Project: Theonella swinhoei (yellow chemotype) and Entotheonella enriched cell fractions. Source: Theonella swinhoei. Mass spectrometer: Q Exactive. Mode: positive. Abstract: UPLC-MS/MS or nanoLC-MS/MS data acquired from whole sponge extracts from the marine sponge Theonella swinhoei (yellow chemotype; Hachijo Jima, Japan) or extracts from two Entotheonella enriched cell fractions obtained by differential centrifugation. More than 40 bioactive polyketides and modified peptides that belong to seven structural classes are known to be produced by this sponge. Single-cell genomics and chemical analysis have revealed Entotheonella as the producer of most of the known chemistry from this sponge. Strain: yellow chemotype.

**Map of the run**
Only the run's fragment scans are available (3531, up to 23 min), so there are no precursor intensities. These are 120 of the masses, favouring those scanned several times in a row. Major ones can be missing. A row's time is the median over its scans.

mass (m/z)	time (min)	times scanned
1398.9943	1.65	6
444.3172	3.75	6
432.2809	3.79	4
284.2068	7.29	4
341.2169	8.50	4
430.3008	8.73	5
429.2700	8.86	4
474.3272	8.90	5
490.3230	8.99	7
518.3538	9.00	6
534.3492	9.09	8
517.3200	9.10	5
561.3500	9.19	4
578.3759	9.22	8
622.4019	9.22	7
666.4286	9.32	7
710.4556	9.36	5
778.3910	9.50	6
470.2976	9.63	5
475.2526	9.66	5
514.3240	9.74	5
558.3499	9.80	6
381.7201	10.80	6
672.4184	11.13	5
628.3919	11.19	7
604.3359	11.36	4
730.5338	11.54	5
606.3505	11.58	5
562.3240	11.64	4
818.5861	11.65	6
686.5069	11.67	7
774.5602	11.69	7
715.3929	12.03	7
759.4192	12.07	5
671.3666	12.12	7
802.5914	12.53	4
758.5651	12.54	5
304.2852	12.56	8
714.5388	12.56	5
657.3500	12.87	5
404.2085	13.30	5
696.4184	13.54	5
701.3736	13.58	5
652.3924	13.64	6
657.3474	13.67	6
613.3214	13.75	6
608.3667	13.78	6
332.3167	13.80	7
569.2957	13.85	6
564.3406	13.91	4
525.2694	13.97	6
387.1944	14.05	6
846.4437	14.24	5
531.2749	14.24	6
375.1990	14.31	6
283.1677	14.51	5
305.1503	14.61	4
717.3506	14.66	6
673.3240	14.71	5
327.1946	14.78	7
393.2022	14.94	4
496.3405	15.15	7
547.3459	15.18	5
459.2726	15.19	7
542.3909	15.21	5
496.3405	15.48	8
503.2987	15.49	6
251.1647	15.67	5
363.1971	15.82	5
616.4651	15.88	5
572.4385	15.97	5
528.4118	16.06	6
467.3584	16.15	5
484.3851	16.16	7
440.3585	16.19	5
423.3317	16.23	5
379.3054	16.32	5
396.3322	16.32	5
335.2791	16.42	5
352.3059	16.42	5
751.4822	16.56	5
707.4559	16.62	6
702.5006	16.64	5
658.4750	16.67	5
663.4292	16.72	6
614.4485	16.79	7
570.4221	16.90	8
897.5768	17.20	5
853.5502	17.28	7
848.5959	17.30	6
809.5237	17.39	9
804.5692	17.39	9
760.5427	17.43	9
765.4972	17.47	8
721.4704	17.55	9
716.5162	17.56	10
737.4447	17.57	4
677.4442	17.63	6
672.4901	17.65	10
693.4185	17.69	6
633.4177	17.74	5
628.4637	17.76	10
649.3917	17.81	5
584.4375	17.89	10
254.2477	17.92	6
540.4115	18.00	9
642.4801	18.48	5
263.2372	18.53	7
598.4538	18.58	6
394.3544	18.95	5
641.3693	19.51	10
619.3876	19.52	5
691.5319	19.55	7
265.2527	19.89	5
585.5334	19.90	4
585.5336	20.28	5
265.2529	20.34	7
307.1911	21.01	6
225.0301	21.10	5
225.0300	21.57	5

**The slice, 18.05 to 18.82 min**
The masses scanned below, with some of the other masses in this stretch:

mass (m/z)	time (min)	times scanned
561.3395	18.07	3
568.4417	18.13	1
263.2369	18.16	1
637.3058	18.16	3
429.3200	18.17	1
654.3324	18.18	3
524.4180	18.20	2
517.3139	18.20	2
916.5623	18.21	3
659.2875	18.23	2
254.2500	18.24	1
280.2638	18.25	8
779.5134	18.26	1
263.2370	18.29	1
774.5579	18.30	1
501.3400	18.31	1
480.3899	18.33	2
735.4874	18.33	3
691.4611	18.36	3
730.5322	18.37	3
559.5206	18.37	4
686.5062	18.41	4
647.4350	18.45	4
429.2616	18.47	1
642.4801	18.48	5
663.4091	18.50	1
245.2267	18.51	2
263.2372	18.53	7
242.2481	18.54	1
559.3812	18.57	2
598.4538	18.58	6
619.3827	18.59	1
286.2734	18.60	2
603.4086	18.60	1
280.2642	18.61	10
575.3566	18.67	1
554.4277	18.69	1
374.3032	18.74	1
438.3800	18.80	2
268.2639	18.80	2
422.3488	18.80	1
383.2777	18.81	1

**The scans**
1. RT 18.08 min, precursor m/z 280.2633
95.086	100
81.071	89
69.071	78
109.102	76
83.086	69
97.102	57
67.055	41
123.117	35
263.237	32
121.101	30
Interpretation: A weak lead: FA 18:2 amide, C18H33NO, [M+H]+.
Fragment ions:
  67.055 C5H7+
  69.071 C5H9+
  81.071 C6H9+
  83.086 C6H11+
  95.086 C7H11+
  97.102 C7H13+
  109.102 C8H13+
  121.101 C9H13+
  123.117 C9H15+
  263.237 C18H31O+ (loss of NH3)

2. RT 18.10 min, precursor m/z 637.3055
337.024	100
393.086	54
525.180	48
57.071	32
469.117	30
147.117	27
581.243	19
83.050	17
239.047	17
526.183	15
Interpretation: Ion C33H51O8P2+, likely [M+H]+ of C33H50O8P2; structure open.
Possible structures for C33H50O8P2 [M+H]+ (probability):
  CC(C)(C)c1ccc(OP2(=O)OCC3(CO2)COP(=O)(Oc2ccc(C(C)(C)C)cc2C(C)(C)C)OC3)c(C(C)(C)C)c1 (48%)
  something else (52%)
Fragment ions:
  57.071 C4H9+
  83.050 C5H7O+
  147.117 C11H15+
  239.047 C11H12O4P+
  337.024 C11H15O8P2+
  393.086 C15H23O8P2+
  469.117 C21H27O8P2+
  525.180 C25H35O8P2+
  581.243 C29H43O8P2+ (loss of C4H8)

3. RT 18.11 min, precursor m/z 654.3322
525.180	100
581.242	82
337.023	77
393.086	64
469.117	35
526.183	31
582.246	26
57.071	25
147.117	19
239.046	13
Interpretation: Elutes with scan 2, and together they fit one molecule, C33H50O8P2, as [M+H]+ there and [M+NH4]+ here. [M+NH4]+ of C33H50O8P2; a weak lead is CC(C)(C)c1ccc(OP2(=O)OCC3(CO2)COP(=O)(Oc2ccc(C(C)(C)C)cc2C(C)(C)C)OC3)c(C(C)(C)C)c1 or something close to it.
Possible structures for C33H50O8P2 [M+NH4]+ (probability):
  CC(C)(C)c1ccc(OP2(=O)OCC3(CO2)COP(=O)(Oc2ccc(C(C)(C)C)cc2C(C)(C)C)OC3)c(C(C)(C)C)c1 (41%)
  something else (59%)
Fragment ions:
  57.071 C4H9+
  147.117 C11H15+
  239.046 C4H17O7P2+
  469.117 C21H27O8P2+
  525.180 C25H35O8P2+
  581.242 C29H43O8P2+ (loss of C4H11N)

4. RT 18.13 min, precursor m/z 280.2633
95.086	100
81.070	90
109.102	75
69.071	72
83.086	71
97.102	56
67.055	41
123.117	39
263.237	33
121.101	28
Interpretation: A weak lead: FA 18:2 amide, C18H33NO, [M+H]+.
Fragment ions:
  67.055 C5H7+
  69.071 C5H9+
  81.070 C6H9+
  83.086 C6H11+
  95.086 C7H11+
  97.102 C7H13+
  109.102 C8H13+
  121.101 C9H13+
  123.117 C9H15+

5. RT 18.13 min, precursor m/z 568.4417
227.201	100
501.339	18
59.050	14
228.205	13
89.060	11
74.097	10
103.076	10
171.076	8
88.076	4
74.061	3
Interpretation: Ion C29H62NO9+, likely [M+NH4]+ of C29H58O9; structure open.
Possible structures for C29H58O9 [M+NH4]+ (probability):
  CCCCCCCCCCCC(=O)OCCOCCOCCOCCOCCOCCOCCOC(C)C (33%)
  something else (67%)
Fragment ions:
  59.050 C3H7O+
  89.060 C4H9O2+
  103.076 C5H11O2+
  227.201 C14H27O2+

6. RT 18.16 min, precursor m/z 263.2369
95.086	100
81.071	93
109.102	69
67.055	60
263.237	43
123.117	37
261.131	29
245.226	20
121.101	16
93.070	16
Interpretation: Composition C18H31O+; not identified further. Likely class: Fatty Acyls.
Fragment ions:
  67.055 C5H7+
  81.071 C6H9+
  93.070 C7H9+
  95.086 C7H11+
  109.102 C8H13+
  121.101 C9H13+
  123.117 C9H15+
  245.226 C18H29+ (loss of H2O)
  263.237 C18H31O+ precursor

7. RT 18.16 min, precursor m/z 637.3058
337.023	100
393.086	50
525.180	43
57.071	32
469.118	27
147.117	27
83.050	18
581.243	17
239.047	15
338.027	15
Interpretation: Elutes with scan 3, and together they fit one molecule, C33H50O8P2, as [M+NH4]+ there and [M+H]+ here. So this ion is probably C33H51O8P2+.
Possible structures for C33H50O8P2 [M+H]+ (probability):
  CC(C)(C)c1ccc(OP2(=O)OCC3(CO2)COP(=O)(Oc2ccc(C(C)(C)C)cc2C(C)(C)C)OC3)c(C(C)(C)C)c1 (48%)
  something else (52%)
Fragment ions:
  57.071 C4H9+
  83.050 C5H7O+
  147.117 C11H15+
  239.047 C11H12O4P+
  337.023 C11H15O8P2+
  393.086 C15H23O8P2+
  469.118 C21H27O8P2+
  525.180 C25H35O8P2+
  581.243 C29H43O8P2+ (loss of C4H8)

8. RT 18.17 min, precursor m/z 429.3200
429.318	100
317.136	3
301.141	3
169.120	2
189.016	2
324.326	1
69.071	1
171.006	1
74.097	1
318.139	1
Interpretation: Small ions: 74.097 C4H12N+, 69.071 C5H9+.

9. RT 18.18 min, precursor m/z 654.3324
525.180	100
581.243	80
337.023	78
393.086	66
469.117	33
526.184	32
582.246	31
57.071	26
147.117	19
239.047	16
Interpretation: Elutes with scan 2, and the two masses fit one molecule, C33H50O8P2, as [M+H]+ there and [M+NH4]+ here. [M+NH4]+ of C33H50O8P2; a weak lead is CC(C)(C)c1ccc(OP2(=O)OCC3(CO2)COP(=O)(Oc2ccc(C(C)(C)C)cc2C(C)(C)C)OC3)c(C(C)(C)C)c1 or something close to it.
Possible structures for C33H50O8P2 [M+NH4]+ (probability):
  CC(C)(C)c1ccc(OP2(=O)OCC3(CO2)COP(=O)(Oc2ccc(C(C)(C)C)cc2C(C)(C)C)OC3)c(C(C)(C)C)c1 (40%)
  something else (60%)
Fragment ions:
  57.071 C4H9+
  147.117 C11H15+
  239.047 C11H12O4P+
  393.086 C15H23O8P2+
  469.117 C21H27O8P2+
  525.180 C25H35O8P2+
  581.243 C29H43O8P2+ (loss of C4H11N)

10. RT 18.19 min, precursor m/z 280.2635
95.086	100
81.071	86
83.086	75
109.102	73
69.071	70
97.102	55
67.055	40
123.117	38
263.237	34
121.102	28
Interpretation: A weak lead: FA 18:2 amide, C18H33NO, [M+H]+.
Fragment ions:
  67.055 C5H7+
  69.071 C5H9+
  81.071 C6H9+
  83.086 C6H11+
  95.086 C7H11+
  97.102 C7H13+
  109.102 C8H13+
  121.102 C9H13+
  123.117 C9H15+
  263.237 C18H31O+ (loss of NH3)

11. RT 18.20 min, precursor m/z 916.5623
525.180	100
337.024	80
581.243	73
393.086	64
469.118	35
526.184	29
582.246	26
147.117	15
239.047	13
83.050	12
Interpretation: Small ions: 147.117 C11H15+, 83.050 C5H7O+.

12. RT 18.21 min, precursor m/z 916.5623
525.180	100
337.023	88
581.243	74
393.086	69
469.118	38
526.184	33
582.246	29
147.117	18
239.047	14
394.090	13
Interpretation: Small ions: 147.117 C11H15+.

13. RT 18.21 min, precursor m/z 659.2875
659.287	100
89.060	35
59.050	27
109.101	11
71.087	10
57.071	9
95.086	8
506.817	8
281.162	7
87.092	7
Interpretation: Elutes with scan 3, and together they fit one molecule, C33H50O8P2, as [M+NH4]+ there and [M+Na]+ here. So this ion is probably C33H50NaO8P2+.
Fragment ions:
  57.071 C4H9+
  59.050 C3H7O+
  71.087 C5H11+
  95.086 C7H11+
  109.101 C8H13+
  659.287 C33H50NaO8P2+ precursor

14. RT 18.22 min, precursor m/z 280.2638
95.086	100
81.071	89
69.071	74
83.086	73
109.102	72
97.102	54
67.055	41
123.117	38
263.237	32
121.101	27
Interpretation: A weak lead: FA 18:2 amide, C18H33NO, [M+H]+.
Fragment ions:
  67.055 C5H7+
  69.071 C5H9+
  81.071 C6H9+
  83.086 C6H11+
  95.086 C7H11+
  97.102 C7H13+
  109.102 C8H13+
  121.101 C9H13+
  123.117 C9H15+
  263.237 C18H31O+ (loss of NH3)

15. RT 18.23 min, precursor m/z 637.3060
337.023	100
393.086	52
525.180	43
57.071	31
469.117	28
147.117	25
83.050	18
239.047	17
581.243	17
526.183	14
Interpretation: Comes out with scan 3, and together they fit one molecule, C33H50O8P2, as [M+NH4]+ there and [M+H]+ here. That would make the ion C33H51O8P2+.
Possible structures for C33H50O8P2 [M+H]+ (probability):
  CC(C)(C)c1ccc(OP2(=O)OCC3(CO2)COP(=O)(Oc2ccc(C(C)(C)C)cc2C(C)(C)C)OC3)c(C(C)(C)C)c1 (48%)
  something else (52%)
Fragment ions:
  57.071 C4H9+
  83.050 C5H7O+
  147.117 C11H15+
  239.047 C11H12O4P+
  337.023 C11H15O8P2+
  393.086 C15H23O8P2+
  469.117 C21H27O8P2+
  525.180 C25H35O8P2+
  581.243 C29H43O8P2+ (loss of C4H8)

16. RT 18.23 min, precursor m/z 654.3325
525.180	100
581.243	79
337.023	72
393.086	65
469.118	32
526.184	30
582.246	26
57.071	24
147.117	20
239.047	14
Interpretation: Elutes with scan 2, and together they fit one molecule, C33H50O8P2, as [M+H]+ there and [M+NH4]+ here. [M+NH4]+ of C33H50O8P2; a weak lead is CC(C)(C)c1ccc(OP2(=O)OCC3(CO2)COP(=O)(Oc2ccc(C(C)(C)C)cc2C(C)(C)C)OC3)c(C(C)(C)C)c1 or something close to it.
Possible structures for C33H50O8P2 [M+NH4]+ (probability):
  CC(C)(C)c1ccc(OP2(=O)OCC3(CO2)COP(=O)(Oc2ccc(C(C)(C)C)cc2C(C)(C)C)OC3)c(C(C)(C)C)c1 (41%)
  something else (59%)
Fragment ions:
  57.071 C4H9+
  147.117 C11H15+
  393.086 C15H23O8P2+
  469.118 C21H27O8P2+
  525.180 C25H35O8P2+
  581.243 C29H43O8P2+ (loss of C4H11N)

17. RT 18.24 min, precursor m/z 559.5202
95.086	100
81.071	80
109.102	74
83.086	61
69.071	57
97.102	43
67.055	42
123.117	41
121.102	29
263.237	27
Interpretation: Composition C36H67N2O2+; not identified further.
Fragment ions:
  67.055 C5H7+
  69.071 C5H9+
  81.071 C6H9+
  83.086 C6H11+
  95.086 C7H11+
  97.102 C7H13+
  109.102 C8H13+
  121.102 C9H13+
  123.117 C9H15+

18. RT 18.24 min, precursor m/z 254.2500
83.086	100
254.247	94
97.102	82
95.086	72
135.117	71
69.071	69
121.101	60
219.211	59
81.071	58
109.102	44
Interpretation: Small ions: 109.102 C8H13+, 97.102 C7H13+, 95.086 C7H11+, 83.086 C6H11+, 81.071 C6H9+, 69.071 C5H9+.

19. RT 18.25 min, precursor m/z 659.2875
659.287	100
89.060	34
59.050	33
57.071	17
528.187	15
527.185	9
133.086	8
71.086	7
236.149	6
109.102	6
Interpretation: Appears at about the same time as scan 3, and together they fit one molecule, C33H50O8P2, as [M+NH4]+ there and [M+Na]+ here. The ion is then C33H50NaO8P2+.
Fragment ions:
  57.071 C4H9+
  59.050 C3H7O+
  71.086 C5H11+
  109.102 C8H13+
  659.287 C33H50NaO8P2+ precursor

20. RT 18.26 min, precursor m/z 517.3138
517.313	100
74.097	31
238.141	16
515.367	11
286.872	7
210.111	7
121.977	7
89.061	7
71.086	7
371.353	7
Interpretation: Small ions: 89.061 C4H9O2+, 74.097 C4H12N+, 71.086 C5H11+.

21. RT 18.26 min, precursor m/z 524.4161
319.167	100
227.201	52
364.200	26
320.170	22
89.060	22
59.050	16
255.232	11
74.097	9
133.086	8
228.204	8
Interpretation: Tentative composition C27H58NO8+. Some main peaks are unassigned, so the spectrum may be mixed.

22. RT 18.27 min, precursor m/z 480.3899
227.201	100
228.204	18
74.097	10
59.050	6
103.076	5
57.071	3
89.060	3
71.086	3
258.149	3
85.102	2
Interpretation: Tentative composition C25H54NO7+.
Fragment ions:
  59.050 C3H7O+
  74.097 C4H12N+
  103.076 C5H11O2+
  227.201 C14H27O2+

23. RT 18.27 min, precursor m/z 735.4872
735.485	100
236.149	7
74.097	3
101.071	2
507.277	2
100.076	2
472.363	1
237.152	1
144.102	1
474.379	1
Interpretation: Composition C36H72NaO13+; not identified further. This ion alone may not settle the call.

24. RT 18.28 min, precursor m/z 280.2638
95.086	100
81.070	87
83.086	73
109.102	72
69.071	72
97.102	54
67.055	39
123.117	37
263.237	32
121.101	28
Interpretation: A weak lead: FA 18:2 amide, C18H33NO, [M+H]+.
Fragment ions:
  67.055 C5H7+
  69.071 C5H9+
  81.070 C6H9+
  83.086 C6H11+
  95.086 C7H11+
  97.102 C7H13+
  109.102 C8H13+
  121.101 C9H13+
  123.117 C9H15+
  263.237 C18H31O+ (loss of NH3)

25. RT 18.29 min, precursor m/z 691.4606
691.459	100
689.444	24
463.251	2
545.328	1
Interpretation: Composition C34H68NaO12+; not identified further. This ion alone may not settle the call.

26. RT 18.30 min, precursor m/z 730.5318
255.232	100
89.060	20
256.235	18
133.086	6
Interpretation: Likely CCCCCCCCCCCCCC(=O)OCCOCCOCCOCCOCCOCCOCCOCCOCCOCCOCCO or a close isomer (C36H72O13, [M+NH4]+). Likely class: Fatty Acyls.
Fragment ions:
  89.060 C4H9O2+
  255.232 C16H31O2+

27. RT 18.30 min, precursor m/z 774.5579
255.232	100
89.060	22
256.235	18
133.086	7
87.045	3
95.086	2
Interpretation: Likely CCCCCCCCCCCCCC(=O)OCCOCCOCCOCCOCCOCCOCCOCCOCCOCCOCCOCCO or a close isomer (C38H76O14, [M+NH4]+).
Fragment ions:
  89.060 C4H9O2+
  255.232 C16H31O2+

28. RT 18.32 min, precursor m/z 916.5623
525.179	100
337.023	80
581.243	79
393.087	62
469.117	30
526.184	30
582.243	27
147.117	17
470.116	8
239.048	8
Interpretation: Small ions: 147.117 C11H15+.

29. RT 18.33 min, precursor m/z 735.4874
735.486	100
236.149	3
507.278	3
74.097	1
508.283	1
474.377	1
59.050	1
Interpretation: Appears at about the same time as scan 26, and together they fit one molecule, C36H72O13, as [M+NH4]+ there and [M+Na]+ here. So this ion is probably C36H72NaO13+.

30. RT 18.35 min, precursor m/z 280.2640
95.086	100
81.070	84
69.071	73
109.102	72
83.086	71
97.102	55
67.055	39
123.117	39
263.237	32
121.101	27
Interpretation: A weak lead: FA 18:2 amide, C18H33NO, [M+H]+.
Fragment ions:
  67.055 C5H7+
  69.071 C5H9+
  81.070 C6H9+
  83.086 C6H11+
  95.086 C7H11+
  97.102 C7H13+
  109.102 C8H13+
  121.101 C9H13+
  123.117 C9H15+

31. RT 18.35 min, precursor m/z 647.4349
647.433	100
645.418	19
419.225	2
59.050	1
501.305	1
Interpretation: Composition C32H64NaO11+; not identified further. This ion alone may not settle the call.

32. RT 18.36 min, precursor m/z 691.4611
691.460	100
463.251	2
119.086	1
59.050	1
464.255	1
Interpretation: [M+Na]+ of C34H68O12; a weak lead is CCCCCCCCCCCCCC(=O)OCCOCCOCCOCCOCCOCCOCCOCCOCCOCCO or something close to it. Likely class: Fatty Acyls. This ion alone may not settle the call.
Fragment ions:
  59.050 C3H7O+
  119.086 C9H11+
  463.251 C20H40NaO10+
  691.460 C34H68NaO12+ precursor

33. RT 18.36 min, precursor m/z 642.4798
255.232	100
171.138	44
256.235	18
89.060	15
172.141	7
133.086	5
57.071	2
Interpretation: [M+NH4]+ of C32H64O11; a weak lead is CCCCCCCCCCCCCC(=O)OCCOCCOCCOCCOCCOCCOCCOCCOCCO or something close to it. Likely class: Fatty Acyls.
Fragment ions:
  89.060 C4H9O2+
  171.138 C10H19O2+
  255.232 C16H31O2+

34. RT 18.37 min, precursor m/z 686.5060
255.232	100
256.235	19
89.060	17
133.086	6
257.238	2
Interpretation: Elutes with scan 32, and together they fit one molecule, C34H68O12, as [M+Na]+ there and [M+NH4]+ here. [M+NH4]+ of C34H68O12; a weak lead is CCCCCCCCCCCCCC(=O)OCCOCCOCCOCCOCCOCCOCCOCCOCCOCCO or something close to it. Likely class: Fatty Acyls.
Fragment ions:
  89.060 C4H9O2+
  255.232 C16H31O2+

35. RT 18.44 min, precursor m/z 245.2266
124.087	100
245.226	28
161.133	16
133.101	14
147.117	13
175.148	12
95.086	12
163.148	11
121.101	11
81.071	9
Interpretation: Composition C18H29+; not identified further.

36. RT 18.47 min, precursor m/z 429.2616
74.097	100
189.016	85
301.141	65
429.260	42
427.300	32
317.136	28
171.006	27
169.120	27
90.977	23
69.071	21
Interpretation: Ion C24H38NaO5+, likely [M+Na]+ of C24H38O5; structure open.

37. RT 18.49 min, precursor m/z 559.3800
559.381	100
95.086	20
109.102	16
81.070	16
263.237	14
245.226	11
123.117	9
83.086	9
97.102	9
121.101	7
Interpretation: Small ions: 123.117 C9H15+, 121.101 C9H13+, 109.102 C8H13+, 97.102 C7H13+, 95.086 C7H11+, 83.086 C6H11+, 81.070 C6H9+.

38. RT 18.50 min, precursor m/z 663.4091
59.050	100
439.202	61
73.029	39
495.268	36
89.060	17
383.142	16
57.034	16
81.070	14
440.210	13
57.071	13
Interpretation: Appears at about the same time as scan 33, and the two masses fit one molecule, C32H64O11, as [M+NH4]+ there and [M+K]+ here. [M+K]+ of C32H64O11; a weak lead is CCCCCCCCCCCCCC(=O)OCCOCCOCCOCCOCCOCCOCCOCCOCCO or something close to it. Likely class: Fatty Acyls. This ion alone may not settle the call.
Fragment ions:
  57.034 C3H5O+
  57.071 C4H9+
  59.050 C3H7O+
  73.029 C3H5O2+
  81.070 C6H9+
  89.060 C4H9O2+

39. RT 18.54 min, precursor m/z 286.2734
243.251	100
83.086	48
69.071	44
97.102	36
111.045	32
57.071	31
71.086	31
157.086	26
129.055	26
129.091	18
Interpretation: Tentative composition C17H36NO2+.
Fragment ions:
  57.071 C4H9+
  69.071 C5H9+
  71.086 C5H11+
  83.086 C6H11+
  97.102 C7H13+
  129.091 C7H13O2+

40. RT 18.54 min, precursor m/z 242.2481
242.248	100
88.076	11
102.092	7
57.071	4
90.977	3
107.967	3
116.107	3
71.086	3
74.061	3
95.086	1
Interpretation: [M+H]+ of C15H31NO; a weak lead is Pentadecanamide, CCCCCCCCCCCCCCC(N)=O or something close to it. Likely class: Fatty Acyls.
Fragment ions:
  57.071 C4H9+
  71.086 C5H11+
  74.061 C3H8NO+
  88.076 C4H10NO+
  95.086 C7H11+
  102.092 C5H12NO+
  116.107 C6H14NO+
  242.248 C15H32NO+ precursor

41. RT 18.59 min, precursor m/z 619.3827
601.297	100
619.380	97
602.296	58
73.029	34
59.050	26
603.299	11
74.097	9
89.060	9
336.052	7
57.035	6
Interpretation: Small ions: 89.060 C4H9O2+, 74.097 C4H12N+, 73.029 C3H5O2+, 59.050 C3H7O+, 57.035 C3H5O+.

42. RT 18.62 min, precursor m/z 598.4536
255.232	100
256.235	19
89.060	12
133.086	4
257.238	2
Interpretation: Likely CCCCCCCCCCCCCC(=O)OCCOCCOCCOCCOCCOCCOCCOCCO or a close isomer (C30H60O10, [M+NH4]+).
Fragment ions:
  89.060 C4H9O2+
  255.232 C16H31O2+

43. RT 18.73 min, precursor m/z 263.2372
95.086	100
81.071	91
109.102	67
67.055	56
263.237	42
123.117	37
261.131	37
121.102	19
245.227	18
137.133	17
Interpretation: Composition C18H31O+; not identified further. Likely class: Fatty Acyls.
Fragment ions:
  67.055 C5H7+
  81.071 C6H9+
  95.086 C7H11+
  109.102 C8H13+
  121.102 C9H13+
  123.117 C9H15+
  137.133 C10H17+
  245.227 C18H29+ (loss of H2O)
  263.237 C18H31O+ precursor

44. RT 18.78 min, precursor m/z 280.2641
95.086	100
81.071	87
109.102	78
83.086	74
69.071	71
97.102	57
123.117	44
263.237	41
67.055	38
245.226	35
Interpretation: A weak lead: FA 18:2 amide, C18H33NO, [M+H]+.
Fragment ions:
  67.055 C5H7+
  69.071 C5H9+
  81.071 C6H9+
  83.086 C6H11+
  95.086 C7H11+
  97.102 C7H13+
  109.102 C8H13+
  123.117 C9H15+
  245.226 C18H29+ (loss of H2O + NH3)
  263.237 C18H31O+ (loss of NH3)

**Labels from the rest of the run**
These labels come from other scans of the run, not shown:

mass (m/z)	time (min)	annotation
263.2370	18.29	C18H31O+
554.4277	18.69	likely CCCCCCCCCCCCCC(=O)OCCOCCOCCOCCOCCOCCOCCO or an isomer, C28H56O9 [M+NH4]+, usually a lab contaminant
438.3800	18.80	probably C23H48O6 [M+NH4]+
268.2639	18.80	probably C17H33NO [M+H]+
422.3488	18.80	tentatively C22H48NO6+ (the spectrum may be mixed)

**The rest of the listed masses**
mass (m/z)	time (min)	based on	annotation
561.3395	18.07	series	probably a PEG-type polymer or detergent, in a series with steps of C2H4O
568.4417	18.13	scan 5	probably C29H58O9 [M+NH4]+
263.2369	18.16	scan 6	C18H31O+
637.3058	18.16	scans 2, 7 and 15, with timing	probably [M+H]+ of the molecule that gives 654.3324 (C33H50O8P2), usually a lab contaminant
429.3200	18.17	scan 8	unassigned
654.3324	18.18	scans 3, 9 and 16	tentatively CC(C)(C)c1ccc(OP2(=O)OCC3(CO2)COP(=O)(Oc2ccc(C(C)(C)C)cc2C(C)(C)C)OC3)c(C(C)(C)C)c1 or an isomer, C33H50O8P2 [M+NH4]+, usually a lab contaminant
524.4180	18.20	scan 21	tentatively C27H58NO8+ (the spectrum may be mixed)
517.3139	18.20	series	probably a PEG-type polymer or detergent, in a series with steps of C2H4O
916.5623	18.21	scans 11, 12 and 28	unassigned
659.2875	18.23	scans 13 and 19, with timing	probably [M+Na]+ of the molecule that gives 654.3324 (C33H50O8P2), usually a lab contaminant
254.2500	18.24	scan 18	unassigned
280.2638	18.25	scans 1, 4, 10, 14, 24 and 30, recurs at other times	tentatively FA 18:2 amide, C18H33NO [M+H]+ (perhaps background, or a peak's tail)
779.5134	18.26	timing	probably [M+Na]+ of the molecule that gives 774.5579 (C38H76O14), usually a lab contaminant
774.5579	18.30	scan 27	likely CCCCCCCCCCCCCC(=O)OCCOCCOCCOCCOCCOCCOCCOCCOCCOCCOCCOCCO or an isomer, C38H76O14 [M+NH4]+, usually a lab contaminant
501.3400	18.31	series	probably a PEG-type polymer or detergent, in a series with steps of C2H4O
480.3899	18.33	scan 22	tentatively C25H54NO7+
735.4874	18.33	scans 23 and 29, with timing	probably [M+Na]+ of the molecule that gives 730.5322 (C36H72O13), usually a lab contaminant
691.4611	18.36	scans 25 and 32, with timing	probably [M+Na]+ of the molecule that gives 686.5062 (C34H68O12), usually a lab contaminant
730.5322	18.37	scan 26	likely CCCCCCCCCCCCCC(=O)OCCOCCOCCOCCOCCOCCOCCOCCOCCOCCOCCO or an isomer, C36H72O13 [M+NH4]+, usually a lab contaminant
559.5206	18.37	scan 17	C36H67N2O2+
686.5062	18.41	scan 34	tentatively CCCCCCCCCCCCCC(=O)OCCOCCOCCOCCOCCOCCOCCOCCOCCOCCO or an isomer, C34H68O12 [M+NH4]+, usually a lab contaminant
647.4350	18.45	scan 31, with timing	probably [M+Na]+ of the molecule that gives 642.4801 (C32H64O11), usually a lab contaminant
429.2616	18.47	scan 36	probably C24H38O5 [M+Na]+
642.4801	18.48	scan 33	tentatively CCCCCCCCCCCCCC(=O)OCCOCCOCCOCCOCCOCCOCCOCCOCCO or an isomer, C32H64O11 [M+NH4]+, usually a lab contaminant
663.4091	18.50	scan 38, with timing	probably [M+K]+ of the molecule that gives 642.4801 (C32H64O11), usually a lab contaminant
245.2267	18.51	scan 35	probably C18H29+
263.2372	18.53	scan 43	C18H31O+
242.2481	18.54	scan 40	tentatively Pentadecanamide or an isomer, C15H31NO [M+H]+
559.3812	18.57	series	probably a PEG-type polymer or detergent, in a series with steps of C2H4O
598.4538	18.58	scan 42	likely CCCCCCCCCCCCCC(=O)OCCOCCOCCOCCOCCOCCOCCOCCO or an isomer, C30H60O10 [M+NH4]+, usually a lab contaminant
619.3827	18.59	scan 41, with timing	probably [M+K]+ of the molecule that gives 598.4538 (likely CCCCCCCCCCCCCC(=O)OCCOCCOCCOCCOCCOCCOCCOCCO or an isomer), usually a lab contaminant
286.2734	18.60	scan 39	tentatively C17H36NO2+
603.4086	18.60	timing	probably [M+Na]+ of the molecule that gives 598.4538 (likely CCCCCCCCCCCCCC(=O)OCCOCCOCCOCCOCCOCCOCCOCCO or an isomer), usually a lab contaminant
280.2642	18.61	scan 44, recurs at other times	tentatively FA 18:2 amide, C18H33NO [M+H]+ (perhaps background, or a peak's tail)
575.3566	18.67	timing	probably [M+K]+ of the molecule that gives 554.4277 (likely CCCCCCCCCCCCCC(=O)OCCOCCOCCOCCOCCOCCOCCO or an isomer), usually a lab contaminant
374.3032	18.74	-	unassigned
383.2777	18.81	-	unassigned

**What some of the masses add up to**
- At 18.18 min, 3 masses probably come from one molecule, tentatively CC(C)(C)c1ccc(OP2(=O)OCC3(CO2)COP(=O)(Oc2ccc(C(C)(C)C)cc2C(C)(C)C)OC3)c(C(C)(C)C)c1 or an isomer (C33H50O8P2), usually a lab contaminant: 654.3324 [M+NH4]+, 637.3058 [M+H]+ and 659.2875 [M+Na]+.
- At 18.30 min, 2 masses probably come from one molecule, likely CCCCCCCCCCCCCC(=O)OCCOCCOCCOCCOCCOCCOCCOCCOCCOCCOCCOCCO or an isomer (C38H76O14), usually a lab contaminant: 774.5579 [M+NH4]+ and 779.5134 [M+Na]+.
- At 18.37 min, 2 masses probably come from one molecule, likely CCCCCCCCCCCCCC(=O)OCCOCCOCCOCCOCCOCCOCCOCCOCCOCCOCCO or an isomer (C36H72O13), usually a lab contaminant: 730.5322 [M+NH4]+ and 735.4874 [M+Na]+.
- At 18.41 min, 2 masses probably come from one molecule, tentatively CCCCCCCCCCCCCC(=O)OCCOCCOCCOCCOCCOCCOCCOCCOCCOCCO or an isomer (C34H68O12), usually a lab contaminant: 686.5062 [M+NH4]+ and 691.4611 [M+Na]+.
- At 18.48 min, 3 masses probably come from one molecule, tentatively CCCCCCCCCCCCCC(=O)OCCOCCOCCOCCOCCOCCOCCOCCOCCO or an isomer (C32H64O11), usually a lab contaminant: 642.4801 [M+NH4]+, 647.4350 [M+Na]+ and 663.4091 [M+K]+.
- At 18.58 min, 3 masses probably come from one molecule, likely CCCCCCCCCCCCCC(=O)OCCOCCOCCOCCOCCOCCOCCOCCO or an isomer (C30H60O10), usually a lab contaminant: 598.4538 [M+NH4]+, 603.4086 [M+Na]+ and 619.3827 [M+K]+.
- At 18.69 min, 2 masses probably come from one molecule, likely CCCCCCCCCCCCCC(=O)OCCOCCOCCOCCOCCOCCOCCO or an isomer (C28H56O9), usually a lab contaminant: 554.4277 [M+NH4]+ and 575.3566 [M+K]+.